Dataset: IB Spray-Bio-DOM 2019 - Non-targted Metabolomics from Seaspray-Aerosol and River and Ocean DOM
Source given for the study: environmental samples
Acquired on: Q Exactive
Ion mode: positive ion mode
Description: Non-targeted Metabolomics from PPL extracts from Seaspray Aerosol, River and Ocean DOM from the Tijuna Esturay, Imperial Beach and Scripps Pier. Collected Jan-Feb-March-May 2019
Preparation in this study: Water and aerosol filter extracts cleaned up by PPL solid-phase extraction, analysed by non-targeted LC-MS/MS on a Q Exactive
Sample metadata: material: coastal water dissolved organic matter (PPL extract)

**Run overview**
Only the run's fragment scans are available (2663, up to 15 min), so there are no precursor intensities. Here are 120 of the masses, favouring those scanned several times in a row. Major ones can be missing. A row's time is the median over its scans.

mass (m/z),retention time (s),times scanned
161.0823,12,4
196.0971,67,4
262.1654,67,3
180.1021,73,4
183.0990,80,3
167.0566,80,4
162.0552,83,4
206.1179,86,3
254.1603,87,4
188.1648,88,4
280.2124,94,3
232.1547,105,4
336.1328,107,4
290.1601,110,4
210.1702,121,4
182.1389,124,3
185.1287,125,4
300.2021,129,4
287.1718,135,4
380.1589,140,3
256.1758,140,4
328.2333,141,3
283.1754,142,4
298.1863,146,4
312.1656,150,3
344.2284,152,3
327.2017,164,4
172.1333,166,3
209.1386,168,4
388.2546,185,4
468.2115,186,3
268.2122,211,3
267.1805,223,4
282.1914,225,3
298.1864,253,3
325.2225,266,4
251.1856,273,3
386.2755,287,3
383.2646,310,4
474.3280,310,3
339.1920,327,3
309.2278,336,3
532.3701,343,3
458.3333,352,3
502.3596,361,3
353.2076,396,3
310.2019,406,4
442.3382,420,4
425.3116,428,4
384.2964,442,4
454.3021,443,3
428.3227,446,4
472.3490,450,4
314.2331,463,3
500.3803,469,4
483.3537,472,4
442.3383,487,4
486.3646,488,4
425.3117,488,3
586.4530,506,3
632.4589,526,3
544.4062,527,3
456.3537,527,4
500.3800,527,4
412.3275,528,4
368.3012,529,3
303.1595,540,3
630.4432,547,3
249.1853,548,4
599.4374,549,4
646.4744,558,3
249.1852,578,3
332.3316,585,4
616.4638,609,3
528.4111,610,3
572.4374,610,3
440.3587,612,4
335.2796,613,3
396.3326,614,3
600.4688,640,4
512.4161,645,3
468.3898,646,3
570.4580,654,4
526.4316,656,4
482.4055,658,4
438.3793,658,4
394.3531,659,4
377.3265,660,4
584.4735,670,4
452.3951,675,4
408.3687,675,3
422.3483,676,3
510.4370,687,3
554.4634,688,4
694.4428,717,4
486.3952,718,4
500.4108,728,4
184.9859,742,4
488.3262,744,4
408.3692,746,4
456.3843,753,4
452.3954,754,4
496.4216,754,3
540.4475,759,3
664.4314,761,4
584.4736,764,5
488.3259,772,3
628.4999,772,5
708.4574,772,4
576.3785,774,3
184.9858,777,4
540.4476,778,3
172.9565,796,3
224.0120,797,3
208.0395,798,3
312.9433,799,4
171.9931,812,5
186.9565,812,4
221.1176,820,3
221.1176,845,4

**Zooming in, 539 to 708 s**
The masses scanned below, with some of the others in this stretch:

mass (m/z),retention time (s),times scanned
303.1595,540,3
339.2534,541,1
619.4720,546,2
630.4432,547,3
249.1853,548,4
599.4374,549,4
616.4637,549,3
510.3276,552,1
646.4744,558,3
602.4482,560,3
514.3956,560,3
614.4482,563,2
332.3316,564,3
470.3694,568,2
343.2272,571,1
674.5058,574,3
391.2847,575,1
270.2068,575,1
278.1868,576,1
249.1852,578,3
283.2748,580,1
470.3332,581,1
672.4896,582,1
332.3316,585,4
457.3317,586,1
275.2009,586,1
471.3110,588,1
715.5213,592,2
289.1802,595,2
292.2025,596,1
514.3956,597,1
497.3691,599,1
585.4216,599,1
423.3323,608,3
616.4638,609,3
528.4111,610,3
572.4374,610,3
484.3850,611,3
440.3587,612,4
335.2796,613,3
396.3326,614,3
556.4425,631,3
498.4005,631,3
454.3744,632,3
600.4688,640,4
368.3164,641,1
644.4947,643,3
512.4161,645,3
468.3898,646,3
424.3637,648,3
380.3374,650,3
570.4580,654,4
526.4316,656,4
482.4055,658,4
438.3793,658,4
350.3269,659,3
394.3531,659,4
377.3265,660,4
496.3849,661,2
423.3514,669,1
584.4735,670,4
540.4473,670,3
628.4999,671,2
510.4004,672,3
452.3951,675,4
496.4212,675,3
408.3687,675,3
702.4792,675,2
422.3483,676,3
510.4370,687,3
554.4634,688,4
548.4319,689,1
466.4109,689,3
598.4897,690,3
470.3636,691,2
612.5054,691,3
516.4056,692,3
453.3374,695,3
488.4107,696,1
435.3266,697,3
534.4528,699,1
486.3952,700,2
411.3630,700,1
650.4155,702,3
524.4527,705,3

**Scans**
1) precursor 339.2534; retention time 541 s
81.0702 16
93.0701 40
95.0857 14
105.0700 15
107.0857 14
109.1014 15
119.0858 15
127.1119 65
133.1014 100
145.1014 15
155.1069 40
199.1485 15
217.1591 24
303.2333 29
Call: The ion is C20H35O4+.
Peak assignments: 81.0702 C6H9+; 93.0701 C7H9+; 95.0857 C7H11+; 105.0700 C8H9+; 107.0857 C8H11+; 109.1014 C8H13+; 119.0858 C9H11+; 127.1119 C8H15O+; 145.1014 C11H13+; 155.1069 C9H15O2+ (C11H20O2 lost); 303.2333 C20H31O2+ (2 H2O lost)

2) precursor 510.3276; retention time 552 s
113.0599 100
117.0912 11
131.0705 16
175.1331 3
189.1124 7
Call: Likely formula C24H44O10 ([M+NH4]+, ion C24H48NO10+).
Peak assignments: 113.0599 C6H9O2+; 117.0912 C6H13O2+; 131.0705 C6H11O3+; 189.1124 C9H17O4+

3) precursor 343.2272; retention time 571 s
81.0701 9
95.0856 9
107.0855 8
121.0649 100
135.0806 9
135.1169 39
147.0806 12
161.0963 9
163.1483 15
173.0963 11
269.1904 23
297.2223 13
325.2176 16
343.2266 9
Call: Likely formula C22H30O3 ([M+H]+, ion C22H31O3+). Likely class: Steroids and steroid derivatives.
Peak assignments: 81.0701 C6H9+; 95.0856 C7H11+; 107.0855 C8H11+; 121.0649 C8H9O+; 135.0806 C9H11O+; 135.1169 C10H15+; 147.0806 C10H11O+ (C12H20O2 lost); 161.0963 C11H13O+ (C11H18O2 lost); 163.1483 C12H19+ (C10H12O3 lost); 173.0963 C12H13O+ (C10H18O2 lost); 269.1904 C19H25O+ (C3H6O2 lost); 297.2223 C21H29O+ (CH2O2 lost); 325.2176 C22H29O2+ (H2O lost); 343.2266 C22H31O3+ (precursor)
Ranked candidates for C22H30O3 [M+H]+: 3-oxo-23,24-bisnorchola-1,4-dien-22-oate, CC(C(=O)O)C1CCC2C3CCC4=CC(=O)C=CC4(C)C3CCC12C (0.34); something else (0.66)

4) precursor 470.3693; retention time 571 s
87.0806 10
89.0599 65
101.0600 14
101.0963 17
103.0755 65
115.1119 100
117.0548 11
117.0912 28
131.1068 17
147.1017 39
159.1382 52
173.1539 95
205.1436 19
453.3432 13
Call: Likely formula C23H48O8 ([M+NH4]+, ion C23H52NO8+). Likely class: Organooxygen compounds.
Peak assignments: 87.0806 C5H11O+; 89.0599 C4H9O2+; 101.0600 C5H9O2+; 101.0963 C6H13O+; 103.0755 C5H11O2+; 115.1119 C7H15O+; 117.0548 C5H9O3+; 117.0912 C6H13O2+; 131.1068 C7H15O2+; 147.1017 C7H15O3+; 159.1382 C9H19O2+; 173.1539 C10H21O2+; 205.1436 C10H21O4+; 453.3432 C23H49O8+ (NH3 lost)

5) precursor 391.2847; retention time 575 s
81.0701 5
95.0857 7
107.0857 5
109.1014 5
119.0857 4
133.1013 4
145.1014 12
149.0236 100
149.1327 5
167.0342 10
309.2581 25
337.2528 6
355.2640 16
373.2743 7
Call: The ion is C24H39O4+. Likely class: Steroids and steroid derivatives.
Peak assignments: 81.0701 C6H9+; 95.0857 C7H11+; 107.0857 C8H11+; 109.1014 C8H13+; 145.1014 C11H13+; 149.0236 C8H5O3+; 149.1327 C11H17+; 167.0342 C8H7O4+; 309.2581 C23H33+; 337.2528 C24H33O+ (3 H2O lost); 355.2640 C24H35O2+ (2 H2O lost); 373.2743 C24H37O3+ (H2O lost)

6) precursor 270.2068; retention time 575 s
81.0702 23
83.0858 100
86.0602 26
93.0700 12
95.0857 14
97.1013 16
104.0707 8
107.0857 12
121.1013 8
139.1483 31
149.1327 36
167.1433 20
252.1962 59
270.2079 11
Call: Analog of FA 11:1 amide of valine; mass difference -14.0157, -CH2. Likely C15H27NO3, observed as [M+H]+. Reads as one CH2 fewer (demethylated form or lower homolog). The link is tentative.
Peak assignments: 81.0702 C6H9+ (C9H19NO3 lost); 83.0858 C6H11+ (C9H17NO3 lost); 86.0602 C4H8NO+ (C11H20O2 lost); 93.0700 C7H9+ (C8H19NO3 lost); 95.0857 C7H11+ (C8H17NO3 lost); 97.1013 C7H13+ (C8H15NO3 lost); 104.0707 C4H10NO2+ (C11H18O lost); 107.0857 C8H11+ (C7H17NO3 lost); 121.1013 C9H13+ (C6H15NO3 lost); 149.1327 C11H17+ (C4H11NO3 lost); 167.1433 C11H19O+ (C4H9NO2 lost); 252.1962 C15H26NO2+ (H2O lost); 270.2079 C15H28NO3+ (precursor)

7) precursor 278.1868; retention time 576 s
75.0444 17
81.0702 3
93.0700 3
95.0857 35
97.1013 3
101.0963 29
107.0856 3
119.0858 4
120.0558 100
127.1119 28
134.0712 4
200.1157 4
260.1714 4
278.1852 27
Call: Likely formula C15H23N3O2 ([M+H]+, ion C15H24N3O2+).
Peak assignments: 75.0444 C3H7O2+; 95.0857 C7H11+ (C8H13N3O2 lost); 101.0963 C6H13O+ (C9H11N3O lost); 120.0558 C6H6N3+ (C9H18O2 lost); 127.1119 C8H15O+ (C7H9N3O lost); 134.0712 C7H8N3+ (C8H16O2 lost); 278.1852 C15H24N3O2+ (precursor)

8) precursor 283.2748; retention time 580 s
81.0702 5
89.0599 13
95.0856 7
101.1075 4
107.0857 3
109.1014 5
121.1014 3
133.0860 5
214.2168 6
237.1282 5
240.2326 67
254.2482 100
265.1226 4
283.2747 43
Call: The ion is C17H35N2O+.
Peak assignments: 81.0702 C6H9+; 95.0856 C7H11+ (C10H24N2O lost); 109.1014 C8H13+ (C9H22N2O lost); 214.2168 C13H28NO+ (C4H7N lost); 240.2326 C15H30NO+ (C2H5N lost); 254.2482 C16H32NO+ (CH3N lost); 283.2747 C17H35N2O+ (precursor)

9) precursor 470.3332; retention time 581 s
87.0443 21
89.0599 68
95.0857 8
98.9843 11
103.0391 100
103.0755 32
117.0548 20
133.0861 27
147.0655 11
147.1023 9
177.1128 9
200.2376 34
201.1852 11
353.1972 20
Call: The ion is C22H48NO9+.
Peak assignments: 87.0443 C4H7O2+; 89.0599 C4H9O2+; 95.0857 C7H11+; 103.0391 C4H7O3+; 103.0755 C5H11O2+; 117.0548 C5H9O3+; 147.0655 C6H11O4+; 147.1023 C7H15O3+; 177.1128 C8H17O4+; 200.2376 C13H30N+; 201.1852 C12H25O2+

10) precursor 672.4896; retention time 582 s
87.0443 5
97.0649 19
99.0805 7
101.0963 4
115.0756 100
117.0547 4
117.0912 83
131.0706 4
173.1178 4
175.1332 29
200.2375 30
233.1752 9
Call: The ion is C33H70NO12+.
Peak assignments: 87.0443 C4H7O2+; 97.0649 C6H9O+; 99.0805 C6H11O+; 101.0963 C6H13O+; 115.0756 C6H11O2+; 117.0547 C5H9O3+; 117.0912 C6H13O2+; 131.0706 C6H11O3+; 173.1178 C9H17O3+; 175.1332 C9H19O3+; 200.2375 C13H30N+; 233.1752 C12H25O4+

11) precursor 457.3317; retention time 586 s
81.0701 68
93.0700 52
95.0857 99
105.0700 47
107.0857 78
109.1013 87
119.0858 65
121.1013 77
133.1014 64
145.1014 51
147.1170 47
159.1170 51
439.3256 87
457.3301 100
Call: The ion is C29H45O4+.
Peak assignments: 81.0701 C6H9+; 93.0700 C7H9+; 95.0857 C7H11+; 105.0700 C8H9+; 107.0857 C8H11+; 109.1013 C8H13+; 119.0858 C9H11+; 121.1013 C9H13+; 145.1014 C11H13+; 147.1170 C11H15+; 159.1170 C12H15+; 457.3301 C29H45O4+ (precursor)

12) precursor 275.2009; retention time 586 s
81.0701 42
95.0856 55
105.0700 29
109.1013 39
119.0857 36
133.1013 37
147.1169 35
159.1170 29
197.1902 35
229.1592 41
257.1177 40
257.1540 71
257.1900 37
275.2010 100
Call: The ion is C18H27O2+.
Peak assignments: 81.0701 C6H9+ (C12H18O2 lost); 95.0856 C7H11+ (C11H16O2 lost); 105.0700 C8H9+ (C10H18O2 lost); 109.1013 C8H13+ (C10H14O2 lost); 119.0857 C9H11+ (C9H16O2 lost); 147.1169 C11H15+ (C7H12O2 lost); 159.1170 C12H15+ (C6H12O2 lost); 229.1592 C16H21O+ (C2H6O lost); 257.1900 C18H25O+ (H2O lost); 275.2010 C18H27O2+ (precursor)

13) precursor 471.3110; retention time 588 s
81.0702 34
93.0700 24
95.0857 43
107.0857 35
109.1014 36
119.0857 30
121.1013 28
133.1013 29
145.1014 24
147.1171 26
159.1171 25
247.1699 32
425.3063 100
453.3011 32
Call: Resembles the [M+H]+ spectrum of a known compound (CC1(C(=O)O)CCC2(C)CCC3(C)C(=C2C1)CC(=O)C1C2(C)CCC(=O)C(C)(C)C2CCC13C, m/z 469.3312); the precursor differs by +O -CH2. So [M+H]+ of C29H42O5. The formula is firmer than the structure.
Peak assignments: 81.0702 C6H9+; 93.0700 C7H9+; 95.0857 C7H11+; 107.0857 C8H11+; 109.1014 C8H13+; 119.0857 C9H11+; 121.1013 C9H13+; 145.1014 C11H13+; 147.1171 C11H15+; 159.1171 C12H15+; 425.3063 C28H41O3+ (CH2O2 lost); 453.3011 C29H41O4+ (H2O lost)

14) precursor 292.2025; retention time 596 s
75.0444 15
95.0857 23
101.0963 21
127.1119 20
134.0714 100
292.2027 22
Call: Best ion formula, uncertain: C16H26N3O2+. Likely class: Benzotriazoles.
Peak assignments: 75.0444 C3H7O2+; 95.0857 C7H11+ (C9H15N3O2 lost); 101.0963 C6H13O+ (C10H13N3O lost); 127.1119 C8H15O+ (C8H11N3O lost); 134.0714 C7H8N3+ (C9H18O2 lost); 292.2027 C16H26N3O2+ (precursor)

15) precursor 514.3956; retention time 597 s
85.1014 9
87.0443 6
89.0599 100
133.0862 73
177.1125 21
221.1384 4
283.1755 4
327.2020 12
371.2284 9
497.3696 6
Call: Tentatively CCCCCCCCCOCCOCCOCCOCCOCCOCCOCCOCCO (C25H52O9, [M+NH4]+). Likely class: Organooxygen compounds.
Peak assignments: 85.1014 C6H13+; 87.0443 C4H7O2+; 89.0599 C4H9O2+; 177.1125 C8H17O4+; 221.1384 C10H21O5+; 327.2020 C14H31O8+ (C11H25NO lost); 371.2284 C16H35O9+ (C9H21N lost); 497.3696 C25H53O9+ (NH3 lost)
Ranked candidates for C25H52O9 [M+NH4]+: CCCCCCCCCOCCOCCOCCOCCOCCOCCOCCOCCO (0.64); something else (0.36)

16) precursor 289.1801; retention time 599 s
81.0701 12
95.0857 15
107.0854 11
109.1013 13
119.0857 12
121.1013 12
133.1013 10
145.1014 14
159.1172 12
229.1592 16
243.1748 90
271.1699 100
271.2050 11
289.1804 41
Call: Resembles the [M+H]+ spectrum of 8a-methyl-3,5-dimethylidene-dodecahydronaphtho[2,3-b]furan-2-one (C=C1C(=O)OC2CC3(C)CCCC(=C)C3CC12, m/z 233.1536); the precursor differs by +C3H4O. That gives C18H24O3 ([M+H]+). The formula is firmer than the structure.
Peak assignments: 81.0701 C6H9+; 95.0857 C7H11+ (C11H14O3 lost); 107.0854 C8H11+ (C10H14O3 lost); 109.1013 C8H13+ (C10H12O3 lost); 119.0857 C9H11+ (C9H14O3 lost); 121.1013 C9H13+ (C9H12O3 lost); 145.1014 C11H13+ (C7H12O3 lost); 159.1172 C12H15+ (C6H10O3 lost); 243.1748 C17H23O+ (CH2O2 lost); 271.1699 C18H23O2+ (H2O lost); 289.1804 C18H25O3+ (precursor)

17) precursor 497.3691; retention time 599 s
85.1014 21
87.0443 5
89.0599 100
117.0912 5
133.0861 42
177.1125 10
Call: Elutes with scan 15, and together they fit one molecule, C25H52O9, as [M+NH4]+ there and [M+H]+ here. That would make the ion C25H53O9+.
Peak assignments: 85.1014 C6H13+; 87.0443 C4H7O2+; 89.0599 C4H9O2+; 117.0912 C6H13O2+; 177.1125 C8H17O4+

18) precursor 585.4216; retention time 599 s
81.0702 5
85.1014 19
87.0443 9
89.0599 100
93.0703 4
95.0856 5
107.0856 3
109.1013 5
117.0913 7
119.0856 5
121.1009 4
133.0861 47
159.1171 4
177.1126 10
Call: The ion is C29H61O11+.
Peak assignments: 81.0702 C6H9+; 85.1014 C6H13+; 87.0443 C4H7O2+; 89.0599 C4H9O2+; 95.0856 C7H11+; 109.1013 C8H13+; 117.0913 C6H13O2+; 119.0856 C9H11+; 121.1009 C9H13+; 177.1126 C8H17O4+

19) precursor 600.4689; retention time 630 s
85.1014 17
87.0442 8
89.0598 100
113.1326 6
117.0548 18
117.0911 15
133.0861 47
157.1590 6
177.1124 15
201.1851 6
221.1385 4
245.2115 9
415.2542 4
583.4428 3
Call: Level 3: C30H62O10 | [M+NH4]+ | Polidocanol or isomer | CCCCCCCCCCCCOCCOCCOCCOCCOCCOCCOCCOCCOCCO Chain isomers are possible. Belongs to Organic oxygen compounds > Organooxygen compounds.
Peak assignments: 85.1014 C6H13+; 87.0442 C4H7O2+; 89.0598 C4H9O2+; 113.1326 C8H17+; 117.0911 C6H13O2+; 177.1124 C8H17O4+; 221.1385 C10H21O5+; 415.2542 C18H39O10+ (C12H27N lost); 583.4428 C30H63O10+ (NH3 lost)

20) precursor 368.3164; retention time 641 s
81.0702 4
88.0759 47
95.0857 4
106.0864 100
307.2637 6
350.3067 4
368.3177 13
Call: Lipid FA 18:2 amide of diethanolamine (C22H41NO3, [M+H]+); chains and positions are not fixed.
Peak assignments: 81.0702 C6H9+; 88.0759 C4H10NO+; 106.0864 C4H12NO2+; 307.2637 C20H35O2+ (C2H7NO lost); 350.3067 C22H40NO2+ (H2O lost); 368.3177 C22H42NO3+ (precursor)

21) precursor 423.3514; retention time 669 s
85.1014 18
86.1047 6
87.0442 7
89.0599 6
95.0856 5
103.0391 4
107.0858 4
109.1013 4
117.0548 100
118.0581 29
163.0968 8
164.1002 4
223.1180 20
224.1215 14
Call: [M+NH4]+ of C22H44O6; a weak lead is methyl 2-[2-[2-(2-tridecoxyethoxy)ethoxy]ethoxy]acetate, CCCCCCCCCCCCCOCCOCCOCCOCC(=O)OC or something close to it. What was isolated is the M+1 isotope of that ion.

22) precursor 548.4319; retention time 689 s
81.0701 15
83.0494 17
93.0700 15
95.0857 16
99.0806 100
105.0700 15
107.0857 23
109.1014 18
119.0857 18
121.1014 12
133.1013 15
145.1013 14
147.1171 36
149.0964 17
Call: Formula only (level 4): ion C33H58NO5+; adduct uncertain.
Peak assignments: 81.0701 C6H9+; 83.0494 C5H7O+; 93.0700 C7H9+; 95.0857 C7H11+; 99.0806 C6H11O+; 105.0700 C8H9+; 107.0857 C8H11+; 109.1014 C8H13+; 119.0857 C9H11+; 121.1014 C9H13+; 145.1013 C11H13+; 147.1171 C11H15+; 149.0964 C10H13O+

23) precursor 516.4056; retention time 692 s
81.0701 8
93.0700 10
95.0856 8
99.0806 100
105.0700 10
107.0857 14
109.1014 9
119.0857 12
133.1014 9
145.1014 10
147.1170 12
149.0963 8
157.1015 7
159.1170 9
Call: The ion is C32H54NO4+.
Peak assignments: 81.0701 C6H9+; 93.0700 C7H9+; 95.0856 C7H11+; 99.0806 C6H11O+; 105.0700 C8H9+; 107.0857 C8H11+; 109.1014 C8H13+; 119.0857 C9H11+; 145.1014 C11H13+; 147.1170 C11H15+; 149.0963 C10H13O+; 157.1015 C12H13+; 159.1170 C12H15+

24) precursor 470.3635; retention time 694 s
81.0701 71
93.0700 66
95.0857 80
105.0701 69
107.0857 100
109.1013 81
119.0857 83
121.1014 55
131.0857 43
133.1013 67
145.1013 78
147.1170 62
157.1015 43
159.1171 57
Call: The ion is C30H48NO3+.
Peak assignments: 81.0701 C6H9+; 93.0700 C7H9+; 95.0857 C7H11+; 105.0701 C8H9+; 107.0857 C8H11+; 109.1013 C8H13+; 119.0857 C9H11+; 121.1014 C9H13+; 131.0857 C10H11+; 145.1013 C11H13+; 147.1170 C11H15+; 157.1015 C12H13+; 159.1171 C12H15+

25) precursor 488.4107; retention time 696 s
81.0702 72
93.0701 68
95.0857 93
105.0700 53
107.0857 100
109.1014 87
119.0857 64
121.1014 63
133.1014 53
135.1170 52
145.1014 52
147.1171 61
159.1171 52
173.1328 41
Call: The ion is C31H54NO3+. Likely class: Prenol lipids.
Peak assignments: 81.0702 C6H9+; 93.0701 C7H9+; 95.0857 C7H11+; 105.0700 C8H9+; 107.0857 C8H11+; 109.1014 C8H13+; 119.0857 C9H11+; 121.1014 C9H13+; 135.1170 C10H15+; 145.1014 C11H13+; 147.1171 C11H15+; 159.1171 C12H15+; 173.1328 C13H17+

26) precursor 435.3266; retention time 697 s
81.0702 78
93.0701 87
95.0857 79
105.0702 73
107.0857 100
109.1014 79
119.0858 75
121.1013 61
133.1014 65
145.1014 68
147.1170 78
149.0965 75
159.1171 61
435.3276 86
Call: The ion is C30H43O2+.
Peak assignments: 81.0702 C6H9+; 93.0701 C7H9+; 95.0857 C7H11+; 105.0702 C8H9+; 107.0857 C8H11+; 109.1014 C8H13+; 119.0858 C9H11+; 121.1013 C9H13+; 145.1014 C11H13+; 147.1170 C11H15+; 149.0965 C10H13O+; 159.1171 C12H15+; 435.3276 C30H43O2+ (precursor)

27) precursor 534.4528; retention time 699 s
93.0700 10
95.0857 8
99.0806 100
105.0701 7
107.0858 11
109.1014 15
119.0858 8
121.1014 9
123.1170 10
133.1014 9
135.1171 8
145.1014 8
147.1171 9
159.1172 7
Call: Best ion formula, uncertain: C33H60NO4+.
Peak assignments: 93.0700 C7H9+; 95.0857 C7H11+; 99.0806 C6H11O+; 105.0701 C8H9+; 107.0858 C8H11+; 109.1014 C8H13+; 119.0858 C9H11+; 121.1014 C9H13+; 123.1170 C9H15+; 135.1171 C10H15+; 145.1014 C11H13+; 147.1171 C11H15+; 159.1172 C12H15+

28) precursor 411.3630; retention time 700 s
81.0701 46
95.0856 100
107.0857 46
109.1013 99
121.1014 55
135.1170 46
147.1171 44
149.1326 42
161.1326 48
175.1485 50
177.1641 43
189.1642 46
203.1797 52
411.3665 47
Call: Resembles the [M+H-H2O]+ spectrum of Beta-Boswellic acid (CC1CCC2(C)CCC3(C)C(=CCC4C5(C)CCC(O)C(C)(C(=O)O)C5CCC43C)C2C1C, m/z 439.3571); the precursor differs by -CO. That gives C29H47O+. The link is tentative.
Peak assignments: 81.0701 C6H9+; 95.0856 C7H11+; 107.0857 C8H11+; 109.1013 C8H13+; 121.1014 C9H13+; 135.1170 C10H15+; 147.1171 C11H15+; 149.1326 C11H17+; 161.1326 C12H17+; 175.1485 C13H19+; 177.1641 C13H21+; 189.1642 C14H21+; 203.1797 C15H23+; 411.3665 C29H47O+ (precursor)

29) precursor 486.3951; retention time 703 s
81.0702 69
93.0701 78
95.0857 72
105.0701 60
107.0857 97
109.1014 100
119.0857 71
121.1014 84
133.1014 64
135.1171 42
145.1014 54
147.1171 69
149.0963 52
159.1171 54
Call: The ion is C31H52NO3+. Likely class: Prenol lipids.
Peak assignments: 81.0702 C6H9+; 93.0701 C7H9+; 95.0857 C7H11+; 105.0701 C8H9+; 107.0857 C8H11+; 109.1014 C8H13+; 119.0857 C9H11+; 121.1014 C9H13+; 135.1171 C10H15+; 145.1014 C11H13+; 147.1171 C11H15+; 149.0963 C10H13O+; 159.1171 C12H15+

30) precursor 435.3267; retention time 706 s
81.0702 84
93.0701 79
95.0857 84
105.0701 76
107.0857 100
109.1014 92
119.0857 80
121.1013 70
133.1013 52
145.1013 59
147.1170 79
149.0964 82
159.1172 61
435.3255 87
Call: The ion is C30H43O2+. Likely class: Prenol lipids.
Peak assignments: 81.0702 C6H9+; 93.0701 C7H9+; 95.0857 C7H11+; 105.0701 C8H9+; 107.0857 C8H11+; 109.1014 C8H13+; 119.0857 C9H11+; 121.1013 C9H13+; 145.1013 C11H13+; 147.1170 C11H15+; 149.0964 C10H13O+; 159.1172 C12H15+; 435.3255 C30H43O2+ (precursor)

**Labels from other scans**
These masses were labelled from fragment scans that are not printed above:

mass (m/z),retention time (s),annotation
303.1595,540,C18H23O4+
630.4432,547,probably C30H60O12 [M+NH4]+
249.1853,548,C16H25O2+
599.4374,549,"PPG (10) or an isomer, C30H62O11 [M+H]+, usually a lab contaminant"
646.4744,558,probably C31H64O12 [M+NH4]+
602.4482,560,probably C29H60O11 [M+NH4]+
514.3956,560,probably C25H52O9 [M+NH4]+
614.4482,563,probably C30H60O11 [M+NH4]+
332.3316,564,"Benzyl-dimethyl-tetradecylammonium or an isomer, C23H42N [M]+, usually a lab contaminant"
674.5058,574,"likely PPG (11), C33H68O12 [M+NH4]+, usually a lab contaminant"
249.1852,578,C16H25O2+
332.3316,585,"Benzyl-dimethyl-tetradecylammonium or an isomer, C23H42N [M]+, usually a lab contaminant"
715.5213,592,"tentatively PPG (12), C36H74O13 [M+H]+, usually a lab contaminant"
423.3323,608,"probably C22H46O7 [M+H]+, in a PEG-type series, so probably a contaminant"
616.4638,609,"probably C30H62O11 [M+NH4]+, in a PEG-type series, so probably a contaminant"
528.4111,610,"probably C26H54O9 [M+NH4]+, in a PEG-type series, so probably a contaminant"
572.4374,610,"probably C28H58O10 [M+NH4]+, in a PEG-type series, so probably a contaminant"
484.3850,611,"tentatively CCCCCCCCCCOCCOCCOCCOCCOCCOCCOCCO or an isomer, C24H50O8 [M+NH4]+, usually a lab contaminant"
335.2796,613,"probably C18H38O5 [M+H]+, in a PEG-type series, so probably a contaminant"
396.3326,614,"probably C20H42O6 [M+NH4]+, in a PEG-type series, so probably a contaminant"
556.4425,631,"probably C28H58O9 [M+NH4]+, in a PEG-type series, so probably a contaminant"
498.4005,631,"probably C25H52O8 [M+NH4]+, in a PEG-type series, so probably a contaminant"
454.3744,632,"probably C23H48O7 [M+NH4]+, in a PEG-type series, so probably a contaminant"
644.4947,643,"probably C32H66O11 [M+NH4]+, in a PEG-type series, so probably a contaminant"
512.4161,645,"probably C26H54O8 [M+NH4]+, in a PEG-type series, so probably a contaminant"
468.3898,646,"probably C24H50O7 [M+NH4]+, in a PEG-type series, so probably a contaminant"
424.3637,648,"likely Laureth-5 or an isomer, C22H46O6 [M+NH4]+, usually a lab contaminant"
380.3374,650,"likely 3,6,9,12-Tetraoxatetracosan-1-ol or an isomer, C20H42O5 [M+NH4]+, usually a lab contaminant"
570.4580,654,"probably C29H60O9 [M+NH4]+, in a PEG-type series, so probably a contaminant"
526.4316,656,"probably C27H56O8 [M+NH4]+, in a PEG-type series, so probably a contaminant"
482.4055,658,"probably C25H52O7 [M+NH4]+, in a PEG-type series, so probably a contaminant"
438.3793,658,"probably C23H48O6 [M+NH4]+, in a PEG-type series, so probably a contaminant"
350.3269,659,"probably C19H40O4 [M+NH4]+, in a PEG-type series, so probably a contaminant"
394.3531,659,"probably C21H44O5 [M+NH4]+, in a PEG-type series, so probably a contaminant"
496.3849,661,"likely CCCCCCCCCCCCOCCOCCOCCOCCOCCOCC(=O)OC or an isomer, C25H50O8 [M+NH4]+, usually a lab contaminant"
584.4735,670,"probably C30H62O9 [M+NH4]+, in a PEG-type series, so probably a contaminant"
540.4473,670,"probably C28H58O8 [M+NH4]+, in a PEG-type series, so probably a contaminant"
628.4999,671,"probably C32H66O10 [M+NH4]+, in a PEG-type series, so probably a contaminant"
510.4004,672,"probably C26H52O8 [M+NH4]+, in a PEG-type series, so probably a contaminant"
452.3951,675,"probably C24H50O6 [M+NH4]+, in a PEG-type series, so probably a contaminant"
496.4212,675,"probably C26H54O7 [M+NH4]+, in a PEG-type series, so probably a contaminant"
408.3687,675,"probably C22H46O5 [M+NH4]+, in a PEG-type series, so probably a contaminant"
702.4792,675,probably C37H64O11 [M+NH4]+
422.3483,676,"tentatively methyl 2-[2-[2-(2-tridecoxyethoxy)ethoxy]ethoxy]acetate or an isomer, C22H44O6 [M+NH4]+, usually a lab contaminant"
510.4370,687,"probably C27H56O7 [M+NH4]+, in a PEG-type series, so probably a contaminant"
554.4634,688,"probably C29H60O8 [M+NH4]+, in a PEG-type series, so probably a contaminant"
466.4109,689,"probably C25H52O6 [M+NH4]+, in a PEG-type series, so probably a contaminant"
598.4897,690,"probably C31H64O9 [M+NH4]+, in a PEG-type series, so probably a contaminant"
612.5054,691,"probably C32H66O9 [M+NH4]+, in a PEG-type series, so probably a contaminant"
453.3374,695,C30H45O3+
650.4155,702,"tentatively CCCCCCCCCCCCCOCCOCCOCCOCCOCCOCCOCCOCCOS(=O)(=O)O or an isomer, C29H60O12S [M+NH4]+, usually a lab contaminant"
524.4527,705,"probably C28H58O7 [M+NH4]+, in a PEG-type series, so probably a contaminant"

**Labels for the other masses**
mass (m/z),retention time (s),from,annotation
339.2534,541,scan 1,C20H35O4+
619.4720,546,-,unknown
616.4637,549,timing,"probably [M+NH4]+ of the molecule that gives 599.4374 (PPG (10) or an isomer), usually a lab contaminant"
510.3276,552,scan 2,probably C24H44O10 [M+NH4]+
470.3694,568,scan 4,probably C23H48O8 [M+NH4]+
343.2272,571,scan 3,probably C22H30O3 [M+H]+
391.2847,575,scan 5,C24H39O4+
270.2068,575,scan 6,probably C15H27NO3 [M+H]+
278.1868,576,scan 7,probably C15H23N3O2 [M+H]+
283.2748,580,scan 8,C17H35N2O+
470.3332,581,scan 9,C22H48NO9+
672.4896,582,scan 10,C33H70NO12+
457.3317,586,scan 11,C29H45O4+
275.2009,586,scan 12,C18H27O2+
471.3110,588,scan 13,probably C29H42O5 [M+H]+
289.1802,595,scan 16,probably C18H24O3 [M+H]+
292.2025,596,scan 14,tentatively C16H26N3O2+
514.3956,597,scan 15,"tentatively CCCCCCCCCOCCOCCOCCOCCOCCOCCOCCOCCO, C25H52O9 [M+NH4]+, usually a lab contaminant"
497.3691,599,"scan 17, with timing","probably [M+H]+ of the molecule that gives 514.3956 (tentatively CCCCCCCCCOCCOCCOCCOCCOCCOCCOCCOCCO), usually a lab contaminant"
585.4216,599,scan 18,C29H61O11+
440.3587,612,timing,"probably [M+NH4]+ of the molecule that gives 423.3323 (C22H46O7), in a PEG-type series, so probably a contaminant"
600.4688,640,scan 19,"tentatively Polidocanol or an isomer, C30H62O10 [M+NH4]+, usually a lab contaminant"
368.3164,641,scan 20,"FA 18:2 amide of diethanolamine, C22H41NO3 [M+H]+, usually a lab contaminant"
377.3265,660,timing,"probably [M+H]+ of the molecule that gives 394.3531 (C21H44O5), in a PEG-type series, so probably a contaminant"
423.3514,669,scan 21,perhaps an isotope peak of C22H48NO6+
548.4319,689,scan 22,C33H58NO5+
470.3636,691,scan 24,C30H48NO3+
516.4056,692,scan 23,C32H54NO4+
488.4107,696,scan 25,C31H54NO3+
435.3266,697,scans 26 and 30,C30H43O2+
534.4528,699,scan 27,tentatively C33H60NO4+
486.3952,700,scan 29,C31H52NO3+
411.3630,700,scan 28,C29H47O+

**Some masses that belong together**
- At 549 s, 2 masses probably come from one molecule, PPG (10) or an isomer (C30H62O11), usually a lab contaminant: 599.4374 [M+H]+ and 616.4637 [M+NH4]+.
- At 597 s, 2 masses probably come from one molecule, tentatively CCCCCCCCCOCCOCCOCCOCCOCCOCCOCCOCCO (C25H52O9), usually a lab contaminant: 514.3956 [M+NH4]+ and 497.3691 [M+H]+.
- At 608 s, 2 masses probably come from one molecule, C22H46O7, in a PEG-type series, so probably a contaminant: 423.3323 [M+H]+ and 440.3587 [M+NH4]+.
- At 659 s, 2 masses probably come from one molecule, C21H44O5, in a PEG-type series, so probably a contaminant: 394.3531 [M+NH4]+ and 377.3265 [M+H]+.